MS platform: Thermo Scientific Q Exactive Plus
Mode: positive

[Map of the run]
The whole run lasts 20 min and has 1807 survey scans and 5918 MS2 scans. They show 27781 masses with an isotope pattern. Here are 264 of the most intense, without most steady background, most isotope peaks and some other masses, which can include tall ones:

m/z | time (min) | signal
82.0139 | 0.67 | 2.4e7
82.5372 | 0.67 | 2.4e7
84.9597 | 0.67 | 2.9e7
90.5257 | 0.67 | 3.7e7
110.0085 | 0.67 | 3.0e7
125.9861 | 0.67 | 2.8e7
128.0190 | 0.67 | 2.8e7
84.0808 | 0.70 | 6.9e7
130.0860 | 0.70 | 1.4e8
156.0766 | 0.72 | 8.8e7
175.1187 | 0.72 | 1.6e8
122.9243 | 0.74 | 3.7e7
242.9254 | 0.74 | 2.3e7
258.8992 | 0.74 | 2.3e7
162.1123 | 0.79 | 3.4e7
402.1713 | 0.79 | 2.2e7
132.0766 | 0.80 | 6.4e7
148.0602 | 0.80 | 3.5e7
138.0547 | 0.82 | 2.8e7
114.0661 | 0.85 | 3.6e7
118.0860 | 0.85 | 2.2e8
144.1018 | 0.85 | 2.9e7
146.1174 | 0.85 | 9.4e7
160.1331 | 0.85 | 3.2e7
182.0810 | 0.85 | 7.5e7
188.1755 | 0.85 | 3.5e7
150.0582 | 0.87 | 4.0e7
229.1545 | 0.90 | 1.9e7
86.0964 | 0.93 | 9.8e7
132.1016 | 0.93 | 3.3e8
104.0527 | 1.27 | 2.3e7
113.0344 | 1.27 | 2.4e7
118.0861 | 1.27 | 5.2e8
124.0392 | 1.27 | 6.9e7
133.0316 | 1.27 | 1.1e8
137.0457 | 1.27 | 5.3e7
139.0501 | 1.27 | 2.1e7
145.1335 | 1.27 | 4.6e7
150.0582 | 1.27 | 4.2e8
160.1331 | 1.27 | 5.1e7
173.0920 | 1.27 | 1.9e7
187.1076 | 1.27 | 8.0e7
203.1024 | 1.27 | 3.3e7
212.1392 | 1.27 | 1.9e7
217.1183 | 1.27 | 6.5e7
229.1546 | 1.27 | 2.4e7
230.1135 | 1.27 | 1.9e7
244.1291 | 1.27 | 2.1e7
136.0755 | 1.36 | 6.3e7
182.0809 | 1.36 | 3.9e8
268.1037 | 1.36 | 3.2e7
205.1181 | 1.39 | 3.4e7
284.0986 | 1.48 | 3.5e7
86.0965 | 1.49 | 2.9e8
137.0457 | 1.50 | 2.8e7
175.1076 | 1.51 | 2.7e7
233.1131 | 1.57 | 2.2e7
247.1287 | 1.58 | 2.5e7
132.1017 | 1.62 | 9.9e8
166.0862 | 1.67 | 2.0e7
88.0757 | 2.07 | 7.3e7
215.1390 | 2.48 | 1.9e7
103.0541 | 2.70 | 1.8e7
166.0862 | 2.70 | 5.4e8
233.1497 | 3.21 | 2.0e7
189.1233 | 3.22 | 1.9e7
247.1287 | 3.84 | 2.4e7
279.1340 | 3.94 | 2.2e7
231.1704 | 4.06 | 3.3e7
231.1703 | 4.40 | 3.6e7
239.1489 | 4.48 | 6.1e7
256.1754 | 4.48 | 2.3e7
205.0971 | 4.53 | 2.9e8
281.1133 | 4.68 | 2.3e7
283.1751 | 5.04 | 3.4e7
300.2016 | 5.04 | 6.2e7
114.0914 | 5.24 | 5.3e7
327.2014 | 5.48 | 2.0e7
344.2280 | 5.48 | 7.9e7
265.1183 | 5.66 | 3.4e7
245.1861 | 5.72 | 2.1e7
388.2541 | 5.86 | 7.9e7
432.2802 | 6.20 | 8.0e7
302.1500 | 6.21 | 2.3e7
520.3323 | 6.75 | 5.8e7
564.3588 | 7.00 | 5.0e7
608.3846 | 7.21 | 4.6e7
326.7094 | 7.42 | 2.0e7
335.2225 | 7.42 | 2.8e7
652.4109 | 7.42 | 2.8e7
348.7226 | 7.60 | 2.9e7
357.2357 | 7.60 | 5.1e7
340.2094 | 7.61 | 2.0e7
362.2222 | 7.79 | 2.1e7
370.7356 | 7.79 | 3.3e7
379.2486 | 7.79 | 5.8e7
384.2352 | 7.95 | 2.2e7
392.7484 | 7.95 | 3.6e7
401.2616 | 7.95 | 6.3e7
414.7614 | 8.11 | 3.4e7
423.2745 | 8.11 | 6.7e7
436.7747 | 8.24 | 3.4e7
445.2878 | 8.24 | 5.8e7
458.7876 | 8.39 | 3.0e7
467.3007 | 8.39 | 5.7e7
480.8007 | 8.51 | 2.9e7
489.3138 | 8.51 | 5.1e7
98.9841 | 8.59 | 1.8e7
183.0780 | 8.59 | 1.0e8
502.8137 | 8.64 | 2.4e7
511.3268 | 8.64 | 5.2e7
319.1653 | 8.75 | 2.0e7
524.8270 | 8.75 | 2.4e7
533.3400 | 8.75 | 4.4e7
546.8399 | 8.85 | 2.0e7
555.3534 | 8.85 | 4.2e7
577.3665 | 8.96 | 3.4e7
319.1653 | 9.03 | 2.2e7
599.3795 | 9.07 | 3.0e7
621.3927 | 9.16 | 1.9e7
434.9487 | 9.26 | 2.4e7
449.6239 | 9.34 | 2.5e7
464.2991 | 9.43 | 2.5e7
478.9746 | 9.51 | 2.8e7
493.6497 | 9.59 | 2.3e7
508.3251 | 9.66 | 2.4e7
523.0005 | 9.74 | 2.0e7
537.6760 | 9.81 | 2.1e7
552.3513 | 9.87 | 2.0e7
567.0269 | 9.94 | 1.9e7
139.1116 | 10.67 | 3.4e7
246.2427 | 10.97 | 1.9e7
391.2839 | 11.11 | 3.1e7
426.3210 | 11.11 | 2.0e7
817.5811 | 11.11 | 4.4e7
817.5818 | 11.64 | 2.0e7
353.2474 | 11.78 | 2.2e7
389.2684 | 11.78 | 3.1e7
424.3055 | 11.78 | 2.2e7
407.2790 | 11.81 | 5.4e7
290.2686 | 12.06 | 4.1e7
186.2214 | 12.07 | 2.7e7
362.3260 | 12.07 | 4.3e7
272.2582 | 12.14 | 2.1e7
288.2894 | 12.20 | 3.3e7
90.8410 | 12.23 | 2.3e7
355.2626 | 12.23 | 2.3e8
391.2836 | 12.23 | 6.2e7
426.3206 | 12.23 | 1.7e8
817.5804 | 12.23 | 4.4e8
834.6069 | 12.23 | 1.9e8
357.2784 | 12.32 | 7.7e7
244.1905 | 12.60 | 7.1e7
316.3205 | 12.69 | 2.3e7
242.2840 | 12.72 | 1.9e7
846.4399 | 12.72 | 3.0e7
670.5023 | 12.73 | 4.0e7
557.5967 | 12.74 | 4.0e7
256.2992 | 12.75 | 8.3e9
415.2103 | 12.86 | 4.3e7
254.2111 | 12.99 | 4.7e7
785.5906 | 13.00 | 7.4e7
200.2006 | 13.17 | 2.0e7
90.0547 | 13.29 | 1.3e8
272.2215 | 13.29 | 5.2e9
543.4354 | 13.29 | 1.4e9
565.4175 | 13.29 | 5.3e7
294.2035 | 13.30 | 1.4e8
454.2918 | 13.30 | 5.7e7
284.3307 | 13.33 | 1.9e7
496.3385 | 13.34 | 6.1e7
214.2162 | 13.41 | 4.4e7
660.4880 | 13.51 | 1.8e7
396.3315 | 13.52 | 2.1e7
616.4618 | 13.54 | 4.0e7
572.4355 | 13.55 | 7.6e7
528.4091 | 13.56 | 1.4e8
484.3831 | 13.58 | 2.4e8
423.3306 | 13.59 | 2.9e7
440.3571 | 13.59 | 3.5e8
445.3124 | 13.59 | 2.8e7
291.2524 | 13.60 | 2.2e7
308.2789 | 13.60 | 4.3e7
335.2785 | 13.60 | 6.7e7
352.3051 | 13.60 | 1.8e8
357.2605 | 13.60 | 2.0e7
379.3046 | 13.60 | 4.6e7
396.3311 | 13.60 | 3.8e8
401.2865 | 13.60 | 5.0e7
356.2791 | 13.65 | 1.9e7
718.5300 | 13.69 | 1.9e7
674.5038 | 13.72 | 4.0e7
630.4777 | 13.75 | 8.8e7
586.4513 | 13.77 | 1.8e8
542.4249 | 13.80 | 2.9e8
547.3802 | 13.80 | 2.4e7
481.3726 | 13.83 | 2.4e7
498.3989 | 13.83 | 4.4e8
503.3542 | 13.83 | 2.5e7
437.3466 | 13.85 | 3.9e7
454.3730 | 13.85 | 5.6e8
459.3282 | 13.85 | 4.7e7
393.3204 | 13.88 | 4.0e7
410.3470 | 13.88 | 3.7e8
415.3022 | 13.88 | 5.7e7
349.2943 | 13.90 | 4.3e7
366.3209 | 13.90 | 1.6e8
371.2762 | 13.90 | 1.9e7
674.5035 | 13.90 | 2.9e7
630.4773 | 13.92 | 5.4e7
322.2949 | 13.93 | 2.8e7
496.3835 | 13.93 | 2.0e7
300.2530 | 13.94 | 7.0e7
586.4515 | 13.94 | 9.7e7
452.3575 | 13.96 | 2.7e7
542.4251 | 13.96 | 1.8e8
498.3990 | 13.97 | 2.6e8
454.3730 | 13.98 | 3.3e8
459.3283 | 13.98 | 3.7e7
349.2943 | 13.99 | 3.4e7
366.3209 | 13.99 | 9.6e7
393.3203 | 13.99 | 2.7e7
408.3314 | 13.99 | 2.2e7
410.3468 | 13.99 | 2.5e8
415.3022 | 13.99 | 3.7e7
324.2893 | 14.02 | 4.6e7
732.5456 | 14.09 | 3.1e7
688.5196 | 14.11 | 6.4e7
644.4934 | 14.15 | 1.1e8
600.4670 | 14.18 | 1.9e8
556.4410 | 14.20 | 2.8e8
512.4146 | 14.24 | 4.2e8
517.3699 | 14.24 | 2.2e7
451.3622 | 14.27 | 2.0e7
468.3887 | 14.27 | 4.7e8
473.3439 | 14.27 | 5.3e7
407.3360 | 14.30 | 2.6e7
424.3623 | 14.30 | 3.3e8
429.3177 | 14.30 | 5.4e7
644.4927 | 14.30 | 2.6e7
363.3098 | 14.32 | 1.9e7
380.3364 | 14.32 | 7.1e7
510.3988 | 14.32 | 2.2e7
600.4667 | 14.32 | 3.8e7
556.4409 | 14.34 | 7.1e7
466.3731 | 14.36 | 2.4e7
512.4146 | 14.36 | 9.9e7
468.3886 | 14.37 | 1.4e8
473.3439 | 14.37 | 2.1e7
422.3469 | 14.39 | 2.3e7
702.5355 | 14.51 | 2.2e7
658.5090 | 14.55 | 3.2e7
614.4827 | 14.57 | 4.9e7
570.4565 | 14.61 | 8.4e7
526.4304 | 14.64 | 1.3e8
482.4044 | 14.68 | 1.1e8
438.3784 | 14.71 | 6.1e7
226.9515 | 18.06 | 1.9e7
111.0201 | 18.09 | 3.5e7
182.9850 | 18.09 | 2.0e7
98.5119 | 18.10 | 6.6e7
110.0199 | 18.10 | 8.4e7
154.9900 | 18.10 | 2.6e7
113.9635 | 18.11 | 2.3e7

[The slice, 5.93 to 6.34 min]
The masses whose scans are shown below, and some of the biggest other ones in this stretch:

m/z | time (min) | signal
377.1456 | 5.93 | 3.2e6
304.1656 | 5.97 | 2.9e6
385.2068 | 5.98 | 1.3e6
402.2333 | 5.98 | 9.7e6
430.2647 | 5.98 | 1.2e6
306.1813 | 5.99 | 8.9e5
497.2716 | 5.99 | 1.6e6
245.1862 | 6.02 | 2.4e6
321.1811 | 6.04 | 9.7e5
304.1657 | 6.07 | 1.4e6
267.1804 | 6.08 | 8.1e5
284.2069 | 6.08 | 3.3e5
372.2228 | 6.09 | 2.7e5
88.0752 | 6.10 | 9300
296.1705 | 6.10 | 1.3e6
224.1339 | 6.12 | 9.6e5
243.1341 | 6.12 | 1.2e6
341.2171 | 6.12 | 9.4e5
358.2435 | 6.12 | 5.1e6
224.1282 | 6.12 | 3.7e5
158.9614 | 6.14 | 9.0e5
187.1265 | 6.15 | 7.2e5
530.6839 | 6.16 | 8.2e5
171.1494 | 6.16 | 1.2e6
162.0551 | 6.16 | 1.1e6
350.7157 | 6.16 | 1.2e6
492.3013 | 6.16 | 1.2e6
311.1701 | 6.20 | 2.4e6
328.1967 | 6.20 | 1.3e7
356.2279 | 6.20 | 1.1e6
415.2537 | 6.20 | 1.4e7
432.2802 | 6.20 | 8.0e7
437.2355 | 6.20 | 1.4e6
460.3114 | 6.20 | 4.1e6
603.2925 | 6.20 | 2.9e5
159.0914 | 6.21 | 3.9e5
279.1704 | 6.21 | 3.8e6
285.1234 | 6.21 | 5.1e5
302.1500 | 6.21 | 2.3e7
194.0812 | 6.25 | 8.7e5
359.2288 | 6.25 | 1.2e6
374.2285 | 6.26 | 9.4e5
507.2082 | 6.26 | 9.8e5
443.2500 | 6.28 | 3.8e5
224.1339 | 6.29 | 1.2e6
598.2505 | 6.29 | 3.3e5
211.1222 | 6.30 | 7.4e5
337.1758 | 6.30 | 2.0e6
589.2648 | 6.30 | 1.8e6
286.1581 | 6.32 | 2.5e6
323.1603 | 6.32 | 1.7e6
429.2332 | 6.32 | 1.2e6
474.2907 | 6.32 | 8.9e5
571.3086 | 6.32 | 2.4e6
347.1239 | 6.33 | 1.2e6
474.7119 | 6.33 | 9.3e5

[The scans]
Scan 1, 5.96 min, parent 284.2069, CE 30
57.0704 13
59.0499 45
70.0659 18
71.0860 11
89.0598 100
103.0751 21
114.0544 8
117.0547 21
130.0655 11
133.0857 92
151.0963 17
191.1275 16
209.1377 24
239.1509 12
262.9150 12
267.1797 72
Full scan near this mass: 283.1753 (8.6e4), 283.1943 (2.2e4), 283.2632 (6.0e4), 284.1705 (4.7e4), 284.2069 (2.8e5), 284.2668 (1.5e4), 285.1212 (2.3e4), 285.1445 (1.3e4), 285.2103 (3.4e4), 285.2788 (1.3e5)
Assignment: Ion C12H30NO6+, likely [M+NH4]+ of C12H26O6; structure open.
Assigned peaks: 57.0704 = C4H9+; 59.0499 = C3H7O+; 71.0860 = C5H11+; 89.0598 = C4H9O2+; 103.0751 = C5H11O2+; 117.0547 = C5H9O3+; 133.0857 = C6H13O3+; 151.0963 = C6H15O4+; 191.1275 = C9H19O4+; 209.1377 = C9H21O5+ (loss of C3H9NO); 267.1797 = C12H27O6+ (loss of NH3)
Candidates for C12H26O6 [M+NH4]+, with the chance of each: CC(CO)OCC(C)OCCOCCOCCO (in silico) 5%; CC(O)COC(C)COCCOCCOCCO (in silico) 5%; COCCOCCOCCOCCOC(C)CO 3%; not listed 87%

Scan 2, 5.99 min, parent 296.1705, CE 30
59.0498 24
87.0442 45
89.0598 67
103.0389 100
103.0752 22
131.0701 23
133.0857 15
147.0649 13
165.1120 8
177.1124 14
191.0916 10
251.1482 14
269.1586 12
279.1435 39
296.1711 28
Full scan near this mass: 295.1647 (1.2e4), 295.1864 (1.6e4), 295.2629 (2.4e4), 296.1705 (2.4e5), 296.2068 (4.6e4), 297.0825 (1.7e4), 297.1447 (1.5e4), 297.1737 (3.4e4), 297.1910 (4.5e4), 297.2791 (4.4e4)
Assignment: Composition C12H26NO7+; not identified further.
Assigned peaks: 59.0498 = C3H7O+; 87.0442 = C4H7O2+; 89.0598 = C4H9O2+; 103.0389 = C4H7O3+; 103.0752 = C5H11O2+; 131.0701 = C6H11O3+; 133.0857 = C6H13O3+; 147.0649 = C6H11O4+; 165.1120 = C7H17O4+; 177.1124 = C8H17O4+; 191.0916 = C8H15O5+; 251.1482 = C11H23O6+ (loss of CH3NO); 269.1586 = C11H25O7+ (loss of HCN); 279.1435 = C12H23O7+ (loss of NH3); 296.1711 = C12H26NO7+ (precursor)

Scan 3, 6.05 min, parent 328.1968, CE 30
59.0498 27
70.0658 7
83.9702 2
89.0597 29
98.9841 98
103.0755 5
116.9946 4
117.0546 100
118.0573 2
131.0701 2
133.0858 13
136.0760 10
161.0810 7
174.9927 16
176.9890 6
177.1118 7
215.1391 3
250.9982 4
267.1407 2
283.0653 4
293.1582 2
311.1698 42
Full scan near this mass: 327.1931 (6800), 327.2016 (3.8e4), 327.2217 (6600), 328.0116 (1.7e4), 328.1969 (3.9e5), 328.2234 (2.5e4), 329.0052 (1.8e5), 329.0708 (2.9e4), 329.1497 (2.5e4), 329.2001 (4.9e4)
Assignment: Ion C13H30NO8+, likely [M+NH4]+ of C13H26O8; structure open.
Assigned peaks: 59.0498 = C3H7O+; 89.0597 = C4H9O2+; 103.0755 = C5H11O2+; 117.0546 = C5H9O3+; 133.0858 = C6H13O3+; 161.0810 = C7H13O4+; 177.1118 = C8H17O4+; 311.1698 = C13H27O8+ (loss of NH3)
Candidates for C13H26O8 [M+NH4]+, with the chance of each: O=COCCOCCOCCOCCOCCOCCO 45%; COC(=O)COCCOCCOCCOCCOCCO 11%; not listed 44%

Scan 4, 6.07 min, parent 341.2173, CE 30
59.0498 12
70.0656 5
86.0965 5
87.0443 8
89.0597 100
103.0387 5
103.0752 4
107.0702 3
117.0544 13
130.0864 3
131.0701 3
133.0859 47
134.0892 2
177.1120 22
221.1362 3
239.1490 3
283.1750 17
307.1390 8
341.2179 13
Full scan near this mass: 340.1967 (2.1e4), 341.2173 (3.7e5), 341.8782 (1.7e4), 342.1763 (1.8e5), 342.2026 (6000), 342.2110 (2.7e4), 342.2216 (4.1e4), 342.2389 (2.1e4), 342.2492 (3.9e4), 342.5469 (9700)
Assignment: Ion C15H33O8+, likely [M+H]+ of C15H32O8; structure open. Likely class: Organooxygen compounds.
Assigned peaks: 59.0498 = C3H7O+; 87.0443 = C4H7O2+; 89.0597 = C4H9O2+; 103.0387 = C4H7O3+; 103.0752 = C5H11O2+; 117.0544 = C5H9O3+; 133.0859 = C6H13O3+; 177.1120 = C8H17O4+; 283.1750 = C12H27O7+ (loss of C3H6O); 341.2179 = C15H33O8+ (precursor)
Candidates for C15H32O8 [M+H]+, with the chance of each: CC(O)COCCOCCOCCOCCOCCOCCO 26%; COCCOCCOCCOCCOCCOCCOCCO 21%; OCCCOCCOCCOCCOCCOCCOCCO 10%; CC(CO)OCCOCCOCCOCCOCCOCCO (in silico) 8%; not listed 35%

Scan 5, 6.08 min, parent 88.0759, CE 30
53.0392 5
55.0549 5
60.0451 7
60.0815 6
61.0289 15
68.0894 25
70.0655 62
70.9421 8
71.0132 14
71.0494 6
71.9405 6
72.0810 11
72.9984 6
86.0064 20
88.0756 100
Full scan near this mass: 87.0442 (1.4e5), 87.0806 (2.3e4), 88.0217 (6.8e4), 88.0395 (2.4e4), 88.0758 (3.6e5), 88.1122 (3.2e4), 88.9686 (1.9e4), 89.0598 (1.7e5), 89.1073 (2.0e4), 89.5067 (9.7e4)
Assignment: Ion C4H10NO+, likely [M+H]+ of C4H9NO; structure open.

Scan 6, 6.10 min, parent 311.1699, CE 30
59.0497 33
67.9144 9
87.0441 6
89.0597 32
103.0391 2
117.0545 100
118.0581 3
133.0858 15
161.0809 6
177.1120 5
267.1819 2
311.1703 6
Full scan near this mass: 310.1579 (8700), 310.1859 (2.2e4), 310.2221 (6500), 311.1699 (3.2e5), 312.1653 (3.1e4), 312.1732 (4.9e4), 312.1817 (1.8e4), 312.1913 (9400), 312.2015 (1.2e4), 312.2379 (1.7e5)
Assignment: Comes out with scan 3, and together they fit one molecule, C13H26O8, as [M+NH4]+ there and [M+H]+ here. So this ion is probably C13H27O8+.
Assigned peaks: 59.0497 = C3H7O+; 87.0441 = C4H7O2+; 89.0597 = C4H9O2+; 117.0545 = C5H9O3+; 133.0858 = C6H13O3+; 161.0809 = C7H13O4+; 177.1120 = C8H17O4+; 311.1703 = C13H27O8+ (precursor)

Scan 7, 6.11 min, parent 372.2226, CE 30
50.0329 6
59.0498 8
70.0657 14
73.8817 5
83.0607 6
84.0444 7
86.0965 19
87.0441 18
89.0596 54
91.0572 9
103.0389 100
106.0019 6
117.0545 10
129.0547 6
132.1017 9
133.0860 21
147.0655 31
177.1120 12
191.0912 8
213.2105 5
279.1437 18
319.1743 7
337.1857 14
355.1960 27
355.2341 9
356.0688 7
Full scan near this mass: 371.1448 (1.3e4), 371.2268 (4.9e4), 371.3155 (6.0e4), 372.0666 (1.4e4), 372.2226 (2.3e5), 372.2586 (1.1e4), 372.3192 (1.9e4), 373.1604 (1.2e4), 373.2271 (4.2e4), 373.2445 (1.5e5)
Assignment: Composition C15H34NO9+; not identified further.
Assigned peaks: 59.0498 = C3H7O+; 87.0441 = C4H7O2+; 89.0596 = C4H9O2+; 103.0389 = C4H7O3+; 117.0545 = C5H9O3+; 129.0547 = C6H9O3+; 133.0860 = C6H13O3+; 147.0655 = C6H11O4+; 177.1120 = C8H17O4+; 191.0912 = C8H15O5+; 279.1437 = C12H23O7+; 319.1743 = C15H27O7+ (loss of 2 H2O + NH3); 337.1857 = C15H29O8+ (loss of H2O + NH3); 355.1960 = C15H31O9+ (loss of NH3)

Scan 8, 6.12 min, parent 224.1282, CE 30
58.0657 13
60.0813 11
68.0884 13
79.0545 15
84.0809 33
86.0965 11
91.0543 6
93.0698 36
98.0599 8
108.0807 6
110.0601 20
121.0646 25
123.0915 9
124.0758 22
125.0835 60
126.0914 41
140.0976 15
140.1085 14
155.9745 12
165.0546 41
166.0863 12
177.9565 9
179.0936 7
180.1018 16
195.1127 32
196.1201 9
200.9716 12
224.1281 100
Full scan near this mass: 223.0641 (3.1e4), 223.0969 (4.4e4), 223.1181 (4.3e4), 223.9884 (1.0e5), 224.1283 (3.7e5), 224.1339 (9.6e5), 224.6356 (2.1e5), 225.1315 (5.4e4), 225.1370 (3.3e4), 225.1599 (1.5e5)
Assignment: Ion formula probably C12H18NO3+. The spectrum may be mixed.
Assigned peaks: 58.0657 = C3H8N+; 60.0813 = C3H10N+; 79.0545 = C6H7+; 84.0809 = C5H10N+; 86.0965 = C5H12N+; 91.0543 = C7H7+; 93.0698 = C7H9+; 98.0599 = C5H8NO+; 108.0807 = C7H10N+; 110.0601 = C6H8NO+; 121.0646 = C8H9O+; 124.0758 = C7H10NO+; 126.0914 = C7H12NO+ (loss of C5H6O2); 165.0546 = C9H9O3+ (loss of C3H9N); 166.0863 = C9H12NO2+ (loss of C3H6O); 179.0936 = C10H13NO2+•; 180.1018 = C10H14NO2+ (loss of C2H4O); 224.1281 = C12H18NO3+ (precursor)

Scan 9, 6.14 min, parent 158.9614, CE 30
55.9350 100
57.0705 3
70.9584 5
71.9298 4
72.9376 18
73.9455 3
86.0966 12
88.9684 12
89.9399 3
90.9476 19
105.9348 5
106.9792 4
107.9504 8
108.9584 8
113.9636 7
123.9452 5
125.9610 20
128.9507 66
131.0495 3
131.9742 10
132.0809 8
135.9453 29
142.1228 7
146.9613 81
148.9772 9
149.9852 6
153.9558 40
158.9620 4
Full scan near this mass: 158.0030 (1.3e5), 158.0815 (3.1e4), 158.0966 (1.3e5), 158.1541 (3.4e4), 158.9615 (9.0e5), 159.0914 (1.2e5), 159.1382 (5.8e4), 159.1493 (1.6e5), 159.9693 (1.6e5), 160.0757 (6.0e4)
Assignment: Likely salt cluster ion.

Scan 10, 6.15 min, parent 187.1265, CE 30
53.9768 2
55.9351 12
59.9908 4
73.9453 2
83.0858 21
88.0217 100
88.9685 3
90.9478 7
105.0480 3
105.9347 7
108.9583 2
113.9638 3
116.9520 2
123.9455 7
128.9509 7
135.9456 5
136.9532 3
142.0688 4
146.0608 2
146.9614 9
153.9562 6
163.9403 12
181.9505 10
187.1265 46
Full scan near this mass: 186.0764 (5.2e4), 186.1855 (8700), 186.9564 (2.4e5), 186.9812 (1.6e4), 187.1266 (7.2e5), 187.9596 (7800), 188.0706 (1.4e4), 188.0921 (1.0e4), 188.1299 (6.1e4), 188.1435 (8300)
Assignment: Tentatively 3-cyclohexyl-1,1-dimethylthiourea, CN(C)C(=S)NC1CCCCC1 or a related isomer (C9H18N2S, [M+H]+).
Assigned peaks: 59.9908 = CH2NS+; 83.0858 = C6H11+; 88.0217 = C3H6NS+ (loss of C6H13N); 187.1265 = C9H19N2S+ (precursor)
Candidates for C9H18N2S [M+H]+, with the chance of each: 3-cyclohexyl-1,1-dimethylthiourea, CN(C)C(=S)NC1CCCCC1 46%; not listed 54%

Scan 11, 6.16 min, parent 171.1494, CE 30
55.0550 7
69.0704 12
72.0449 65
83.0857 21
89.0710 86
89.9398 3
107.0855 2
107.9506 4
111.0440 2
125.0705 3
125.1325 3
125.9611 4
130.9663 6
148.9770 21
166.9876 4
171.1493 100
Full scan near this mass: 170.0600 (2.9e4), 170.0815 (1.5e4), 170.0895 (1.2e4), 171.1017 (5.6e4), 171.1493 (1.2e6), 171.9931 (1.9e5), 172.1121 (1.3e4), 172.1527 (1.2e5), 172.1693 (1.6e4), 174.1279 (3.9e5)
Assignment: Ion C9H19N2O+, likely [M+H]+ of C9H18N2O; structure open.
Assigned peaks: 55.0550 = C4H7+; 69.0704 = C5H9+; 72.0449 = C3H6NO+ (loss of C6H13N); 83.0857 = C6H11+ (loss of C3H8N2O); 89.0710 = C3H9N2O+ (loss of C6H10); 171.1493 = C9H19N2O+ (precursor)
Candidates for C9H18N2O [M+H]+, with the chance of each: 3-Cyclohexyl-1,1-dimethylurea, CN(C)C(=O)NC1CCCCC1 27%; not listed 73%

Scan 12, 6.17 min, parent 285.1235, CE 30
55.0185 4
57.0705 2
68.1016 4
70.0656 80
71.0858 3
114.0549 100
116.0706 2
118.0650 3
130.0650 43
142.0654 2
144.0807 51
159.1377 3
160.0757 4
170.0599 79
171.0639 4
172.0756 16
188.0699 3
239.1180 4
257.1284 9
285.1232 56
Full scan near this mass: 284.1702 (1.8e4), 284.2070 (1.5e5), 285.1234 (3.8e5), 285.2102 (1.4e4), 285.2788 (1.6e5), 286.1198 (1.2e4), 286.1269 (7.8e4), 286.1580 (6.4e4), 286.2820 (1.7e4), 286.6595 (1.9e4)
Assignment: Composition C16H17N2O3+; not identified further. Likely class: Carboxylic acids and derivatives.
Assigned peaks: 55.0185 = C3H3O+; 70.0656 = C4H8N+; 114.0549 = C5H8NO2+; 130.0650 = C9H8N+; 144.0807 = C10H10N+; 160.0757 = C10H10NO+; 170.0599 = C11H8NO+; 172.0756 = C11H10NO+; 257.1284 = C15H17N2O2+ (loss of CO); 285.1232 = C16H17N2O3+ (precursor)

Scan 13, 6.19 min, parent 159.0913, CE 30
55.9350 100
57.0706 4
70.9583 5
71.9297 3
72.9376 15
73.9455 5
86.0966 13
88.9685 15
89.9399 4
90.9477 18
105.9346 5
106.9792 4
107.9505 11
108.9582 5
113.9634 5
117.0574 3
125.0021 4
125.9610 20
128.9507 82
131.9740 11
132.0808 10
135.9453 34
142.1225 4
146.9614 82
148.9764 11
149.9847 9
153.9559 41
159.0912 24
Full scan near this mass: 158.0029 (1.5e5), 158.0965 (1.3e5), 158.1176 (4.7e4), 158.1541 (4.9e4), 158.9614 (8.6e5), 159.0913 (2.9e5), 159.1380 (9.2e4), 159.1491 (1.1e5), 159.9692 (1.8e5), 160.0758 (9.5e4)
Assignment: Likely inorganic or metal-containing ion. The spectrum may be mixed.

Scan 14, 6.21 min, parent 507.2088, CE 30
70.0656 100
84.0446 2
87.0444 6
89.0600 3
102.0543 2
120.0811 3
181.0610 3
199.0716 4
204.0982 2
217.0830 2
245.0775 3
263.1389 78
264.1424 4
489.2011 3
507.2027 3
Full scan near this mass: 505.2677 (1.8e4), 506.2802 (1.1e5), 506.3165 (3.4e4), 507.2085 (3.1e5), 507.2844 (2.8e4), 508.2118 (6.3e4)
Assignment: Composition C23H31N4O9+; not identified further. Likely class: Polypeptides.
Assigned peaks: 70.0656 = C4H8N+; 87.0444 = C4H7O2+; 199.0716 = C8H11N2O4+; 263.1389 = C14H19N2O3+; 507.2027 = C23H31N4O9+ (precursor)

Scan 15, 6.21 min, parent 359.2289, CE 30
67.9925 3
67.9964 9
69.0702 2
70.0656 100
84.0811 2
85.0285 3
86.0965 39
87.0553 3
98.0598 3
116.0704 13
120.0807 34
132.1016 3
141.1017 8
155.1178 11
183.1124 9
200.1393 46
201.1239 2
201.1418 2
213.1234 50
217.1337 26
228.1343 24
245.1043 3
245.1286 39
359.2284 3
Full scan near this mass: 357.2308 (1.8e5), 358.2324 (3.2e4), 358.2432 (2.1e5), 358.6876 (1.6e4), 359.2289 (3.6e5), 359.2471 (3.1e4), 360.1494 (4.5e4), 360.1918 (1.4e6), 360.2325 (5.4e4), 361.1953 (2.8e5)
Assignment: Ion C16H31N4O5+, likely [M+H]+ of C16H30N4O5; structure open. Likely class: Polypeptides. A better scan would help confirm this.
Assigned peaks: 70.0656 = C4H8N+; 86.0965 = C5H12N+; 116.0704 = C5H10NO2+; 120.0807 = C8H10N+; 141.1017 = C7H13N2O+; 155.1178 = C8H15N2O+; 183.1124 = C9H15N2O2+; 200.1393 = C9H18N3O2+; 213.1234 = C10H17N2O3+; 217.1337 = C13H17N2O+; 228.1343 = C10H18N3O3+; 245.1286 = C14H17N2O2+; 359.2284 = C16H31N4O5+ (precursor)
Candidates for C16H30N4O5 [M+H]+, with the chance of each: Asn-Ile-Ile, CCC(C)C(NC(=O)C(NC(=O)C(N)CC(N)=O)C(C)CC)C(=O)O 9%; Asn-Ile-Leu, CCC(C)C(NC(=O)C(N)CC(N)=O)C(=O)NC(CC(C)C)C(=O)O 4%; Asn-Leu-Ile, CCC(C)C(NC(=O)C(CC(C)C)NC(=O)C(N)CC(N)=O)C(=O)O 4%; not listed 83%

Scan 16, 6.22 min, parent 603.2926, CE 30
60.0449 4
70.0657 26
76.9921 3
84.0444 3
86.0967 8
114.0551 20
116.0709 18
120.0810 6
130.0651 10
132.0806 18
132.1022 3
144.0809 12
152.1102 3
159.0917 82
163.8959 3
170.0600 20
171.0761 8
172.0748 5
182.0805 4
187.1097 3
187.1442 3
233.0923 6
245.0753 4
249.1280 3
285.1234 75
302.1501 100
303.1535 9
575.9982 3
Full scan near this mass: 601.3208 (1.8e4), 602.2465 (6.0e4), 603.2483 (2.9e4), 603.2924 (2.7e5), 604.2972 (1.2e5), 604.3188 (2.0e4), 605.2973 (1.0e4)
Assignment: Tentatively trp-pro, NC(Cc1c[nH]c2ccccc12)C(=O)N1CCCC1C(=O)O or a related isomer (C16H19N3O3, [2M+H]+). Another ion of the same compound would help confirm this.
Assigned peaks: 70.0657 = C4H8N+; 86.0967 = C5H12N+; 114.0551 = C5H8NO2+; 116.0709 = C5H10NO2+; 120.0810 = C8H10N+; 130.0651 = C9H8N+; 132.0806 = C9H10N+; 144.0809 = C10H10N+; 159.0917 = C10H11N2+; 170.0600 = C11H8NO+; 171.0761 = C7H11N2O3+; 172.0748 = C11H10NO+; 182.0805 = C9H12NO3+; 233.0923 = C12H13N2O3+; 285.1234 = C16H17N2O3+; 302.1501 = C16H20N3O3+

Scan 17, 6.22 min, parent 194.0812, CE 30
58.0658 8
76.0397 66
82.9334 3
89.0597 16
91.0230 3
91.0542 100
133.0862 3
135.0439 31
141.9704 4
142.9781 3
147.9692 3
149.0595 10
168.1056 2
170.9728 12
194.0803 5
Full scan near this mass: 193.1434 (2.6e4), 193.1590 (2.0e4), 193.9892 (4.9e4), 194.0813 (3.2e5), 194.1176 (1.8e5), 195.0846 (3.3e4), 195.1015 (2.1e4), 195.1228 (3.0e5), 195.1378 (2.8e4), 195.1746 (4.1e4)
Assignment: Best structure, with high confidence: Phenylacetylglycine, O=C(O)CNC(=O)Cc1ccccc1 (C10H11NO3, [M+H]+).
Assigned peaks: 58.0658 = C3H8N+; 76.0397 = C2H6NO2+; 89.0597 = C4H9O2+; 91.0542 = C7H7+ benzyl/tropylium; 135.0439 = C8H7O2+ (loss of C2H5NO); 149.0595 = C9H9O2+ (loss of CH3NO); 194.0803 = C10H12NO3+ (precursor)
Candidates for C10H11NO3 [M+H]+, with the chance of each: Phenylacetylglycine, O=C(O)CNC(=O)Cc1ccccc1 91%; not listed 9%

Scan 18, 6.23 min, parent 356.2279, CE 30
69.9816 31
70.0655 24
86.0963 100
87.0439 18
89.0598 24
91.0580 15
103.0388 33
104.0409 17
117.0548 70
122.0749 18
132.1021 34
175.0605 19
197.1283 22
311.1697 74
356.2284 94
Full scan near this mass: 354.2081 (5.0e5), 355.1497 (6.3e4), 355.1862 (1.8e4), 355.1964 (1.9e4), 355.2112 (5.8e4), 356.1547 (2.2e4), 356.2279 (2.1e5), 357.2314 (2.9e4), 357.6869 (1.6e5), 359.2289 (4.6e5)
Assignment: Composition C15H34NO8+; not identified further. A better scan would help confirm this.
Assigned peaks: 87.0439 = C4H7O2+; 89.0598 = C4H9O2+; 103.0388 = C4H7O3+; 117.0548 = C5H9O3+; 175.0605 = C7H11O5+; 311.1697 = C13H27O8+ (loss of C2H7N); 356.2284 = C15H34NO8+ (precursor)

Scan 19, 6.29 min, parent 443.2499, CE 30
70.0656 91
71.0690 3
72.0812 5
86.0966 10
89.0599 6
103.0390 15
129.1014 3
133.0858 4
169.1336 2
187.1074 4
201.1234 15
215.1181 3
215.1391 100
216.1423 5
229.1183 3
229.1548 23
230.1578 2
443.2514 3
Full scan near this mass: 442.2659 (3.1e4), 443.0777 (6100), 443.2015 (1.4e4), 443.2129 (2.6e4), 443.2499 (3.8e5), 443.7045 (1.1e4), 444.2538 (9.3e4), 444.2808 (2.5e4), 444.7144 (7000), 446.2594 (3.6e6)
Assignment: Ion C20H35N4O7+, likely [M+H]+ of C20H34N4O7; structure open. Likely class: Polypeptides.
Assigned peaks: 70.0656 = C4H8N+; 72.0812 = C4H10N+; 86.0966 = C5H12N+; 89.0599 = C4H9O2+; 103.0390 = C4H7O3+; 187.1074 = C8H15N2O3+; 201.1234 = C9H17N2O3+; 215.1391 = C10H19N2O3+; 229.1548 = C11H21N2O3+; 443.2514 = C20H35N4O7+ (precursor)

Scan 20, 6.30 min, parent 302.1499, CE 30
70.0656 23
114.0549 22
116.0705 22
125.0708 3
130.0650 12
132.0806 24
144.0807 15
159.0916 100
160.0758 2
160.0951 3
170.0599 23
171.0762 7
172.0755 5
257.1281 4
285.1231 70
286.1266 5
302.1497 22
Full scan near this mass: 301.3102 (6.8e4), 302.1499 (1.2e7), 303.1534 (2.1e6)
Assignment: Appears at about the same time as scan 16, and together they fit one molecule, C16H19N3O3, as [2M+H]+ there and [M+H]+ here. Level 3: C16H19N3O3 | [M+H]+ | trp-pro or isomer | c12ccccc1[nH]cc2CC(N)C(=O)N1CCCC1C(=O)O.
Assigned peaks: 132.0806 = C9H10N+; 144.0807 = C10H10N+; 159.0916 = C10H11N2+; 170.0599 = C11H8NO+; 257.1281 = C15H17N2O2+ (loss of CH3NO); 285.1231 = C16H17N2O3+ (loss of NH3); 302.1497 = C16H20N3O3+ (precursor)

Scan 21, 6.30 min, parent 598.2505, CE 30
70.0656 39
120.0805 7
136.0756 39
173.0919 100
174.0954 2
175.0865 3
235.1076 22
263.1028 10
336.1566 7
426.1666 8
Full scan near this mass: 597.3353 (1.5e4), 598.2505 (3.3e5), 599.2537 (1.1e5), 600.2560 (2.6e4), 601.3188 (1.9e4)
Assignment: Ion formula probably C29H36N5O9+.
Assigned peaks: 70.0656 = C4H8N+; 120.0805 = C8H10N+; 136.0756 = C8H10NO+; 173.0919 = C7H13N2O3+; 235.1076 = C12H15N2O3+; 263.1028 = C13H15N2O4+; 426.1666 = C22H24N3O6+

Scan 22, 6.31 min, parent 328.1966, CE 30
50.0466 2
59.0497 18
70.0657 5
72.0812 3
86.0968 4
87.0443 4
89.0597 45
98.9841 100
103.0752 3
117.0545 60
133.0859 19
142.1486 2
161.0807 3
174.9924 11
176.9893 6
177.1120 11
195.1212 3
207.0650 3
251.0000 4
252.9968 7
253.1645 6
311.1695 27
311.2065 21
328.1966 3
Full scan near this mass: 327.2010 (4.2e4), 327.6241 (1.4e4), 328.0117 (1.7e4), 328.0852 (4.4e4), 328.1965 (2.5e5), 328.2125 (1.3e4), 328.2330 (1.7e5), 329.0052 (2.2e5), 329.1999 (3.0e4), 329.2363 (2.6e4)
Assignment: Ion formula probably C13H30NO8+. Another ion of the same compound would help confirm this. The spectrum may be mixed.
Assigned peaks: 59.0497 = C3H7O+; 89.0597 = C4H9O2+; 117.0545 = C5H9O3+; 133.0859 = C6H13O3+; 177.1120 = C8H17O4+; 253.1645 = C11H25O6+ (loss of C2H5NO2); 311.1695 = C13H27O8+ (loss of NH3); 328.1966 = C13H30NO8+ (precursor)

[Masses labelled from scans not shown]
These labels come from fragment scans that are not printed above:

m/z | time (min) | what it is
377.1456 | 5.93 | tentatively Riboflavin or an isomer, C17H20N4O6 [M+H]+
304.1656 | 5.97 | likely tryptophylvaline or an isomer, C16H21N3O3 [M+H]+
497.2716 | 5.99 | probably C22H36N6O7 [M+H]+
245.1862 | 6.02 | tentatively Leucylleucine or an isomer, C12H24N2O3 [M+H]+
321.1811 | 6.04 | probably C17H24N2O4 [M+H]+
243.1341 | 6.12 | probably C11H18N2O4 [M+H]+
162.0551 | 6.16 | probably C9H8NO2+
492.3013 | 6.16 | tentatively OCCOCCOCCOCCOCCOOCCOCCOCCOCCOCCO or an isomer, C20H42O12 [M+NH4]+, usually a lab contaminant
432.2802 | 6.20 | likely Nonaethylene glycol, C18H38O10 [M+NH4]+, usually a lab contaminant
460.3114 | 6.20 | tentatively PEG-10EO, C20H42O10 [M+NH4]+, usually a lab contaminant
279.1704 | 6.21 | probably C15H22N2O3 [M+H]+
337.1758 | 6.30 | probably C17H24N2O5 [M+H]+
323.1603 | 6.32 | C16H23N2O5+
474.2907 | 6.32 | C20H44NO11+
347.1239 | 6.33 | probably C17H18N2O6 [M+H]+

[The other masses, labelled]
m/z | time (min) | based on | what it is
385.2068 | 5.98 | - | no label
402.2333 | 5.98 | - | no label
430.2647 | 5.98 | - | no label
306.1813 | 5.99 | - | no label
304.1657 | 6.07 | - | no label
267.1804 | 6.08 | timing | probably [M+H]+ of the molecule that gives 284.2069 (C12H26O6)
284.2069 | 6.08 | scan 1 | probably C12H26O6 [M+NH4]+
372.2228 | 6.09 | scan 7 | C15H34NO9+
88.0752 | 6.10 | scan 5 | probably C4H9NO [M+H]+
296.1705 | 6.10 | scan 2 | C12H26NO7+
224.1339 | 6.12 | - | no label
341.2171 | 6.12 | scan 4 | probably C15H32O8 [M+H]+
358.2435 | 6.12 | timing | probably [M+NH4]+ of the molecule that gives 341.2171 (C15H32O8)
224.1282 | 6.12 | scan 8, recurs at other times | tentatively C12H18NO3+ (the spectrum may be mixed) (perhaps background, or a peak's tail)
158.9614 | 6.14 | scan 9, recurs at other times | probably a salt cluster ion (perhaps background, or a peak's tail)
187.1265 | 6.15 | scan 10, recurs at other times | tentatively 3-cyclohexyl-1,1-dimethylthiourea or an isomer, C9H18N2S [M+H]+ (perhaps background, or a peak's tail)
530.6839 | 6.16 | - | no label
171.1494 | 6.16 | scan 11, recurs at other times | probably C9H18N2O [M+H]+ (perhaps background, or a peak's tail)
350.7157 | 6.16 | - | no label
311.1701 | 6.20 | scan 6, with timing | probably [M+H]+ of the molecule that gives 328.1967 (C13H26O8), in a PEG-type series, so probably a contaminant
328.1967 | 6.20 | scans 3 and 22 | probably C13H26O8 [M+NH4]+, in a PEG-type series, so probably a contaminant
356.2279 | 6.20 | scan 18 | probably C15H34NO8+
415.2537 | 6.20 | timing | probably [M+H]+ of the molecule that gives 432.2802 (likely Nonaethylene glycol), usually a lab contaminant
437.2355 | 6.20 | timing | probably [M+Na]+ of the molecule that gives 432.2802 (likely Nonaethylene glycol), usually a lab contaminant
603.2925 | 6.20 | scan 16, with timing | probably [2M+H]+ of the molecule that gives 302.1500 (tentatively trp-pro or an isomer)
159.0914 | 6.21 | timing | probably an in-source fragment of the molecule that gives 302.1500 (tentatively trp-pro or an isomer)
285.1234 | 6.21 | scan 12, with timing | probably [M+H-NH3]+ of the molecule that gives 302.1500 (tentatively trp-pro or an isomer)
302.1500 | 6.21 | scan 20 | tentatively trp-pro or an isomer, C16H19N3O3 [M+H]+
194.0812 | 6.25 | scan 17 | Phenylacetylglycine, C10H11NO3 [M+H]+
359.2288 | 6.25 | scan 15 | probably C16H30N4O5 [M+H]+
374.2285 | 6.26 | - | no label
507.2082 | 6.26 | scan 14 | C23H31N4O9+
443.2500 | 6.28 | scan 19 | probably C20H34N4O7 [M+H]+
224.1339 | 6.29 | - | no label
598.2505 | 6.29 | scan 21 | tentatively C29H36N5O9+
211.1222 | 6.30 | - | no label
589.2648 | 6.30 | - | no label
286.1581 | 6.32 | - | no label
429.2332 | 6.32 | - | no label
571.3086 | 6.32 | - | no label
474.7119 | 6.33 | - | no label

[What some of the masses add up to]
- At 6.08 min, 2 masses probably come from one molecule, C12H26O6: 284.2069 [M+NH4]+ and 267.1804 [M+H]+.
- At 6.12 min, 2 masses probably come from one molecule, C15H32O8: 341.2171 [M+H]+ and 358.2435 [M+NH4]+.
- At 6.20 min, 3 masses probably come from one molecule, likely Nonaethylene glycol (C18H38O10), usually a lab contaminant: 432.2802 [M+NH4]+, 415.2537 [M+H]+ and 437.2355 [M+Na]+.
- At 6.20 min, 2 masses probably come from one molecule, C13H26O8, in a PEG-type series, so probably a contaminant: 328.1967 [M+NH4]+ and 311.1701 [M+H]+.
- At 6.21 min, 4 masses probably come from one molecule, tentatively trp-pro or an isomer (C16H19N3O3): 302.1500 [M+H]+, 603.2925 [2M+H]+, 285.1234 [M+H-NH3]+ and 159.0914 fragment.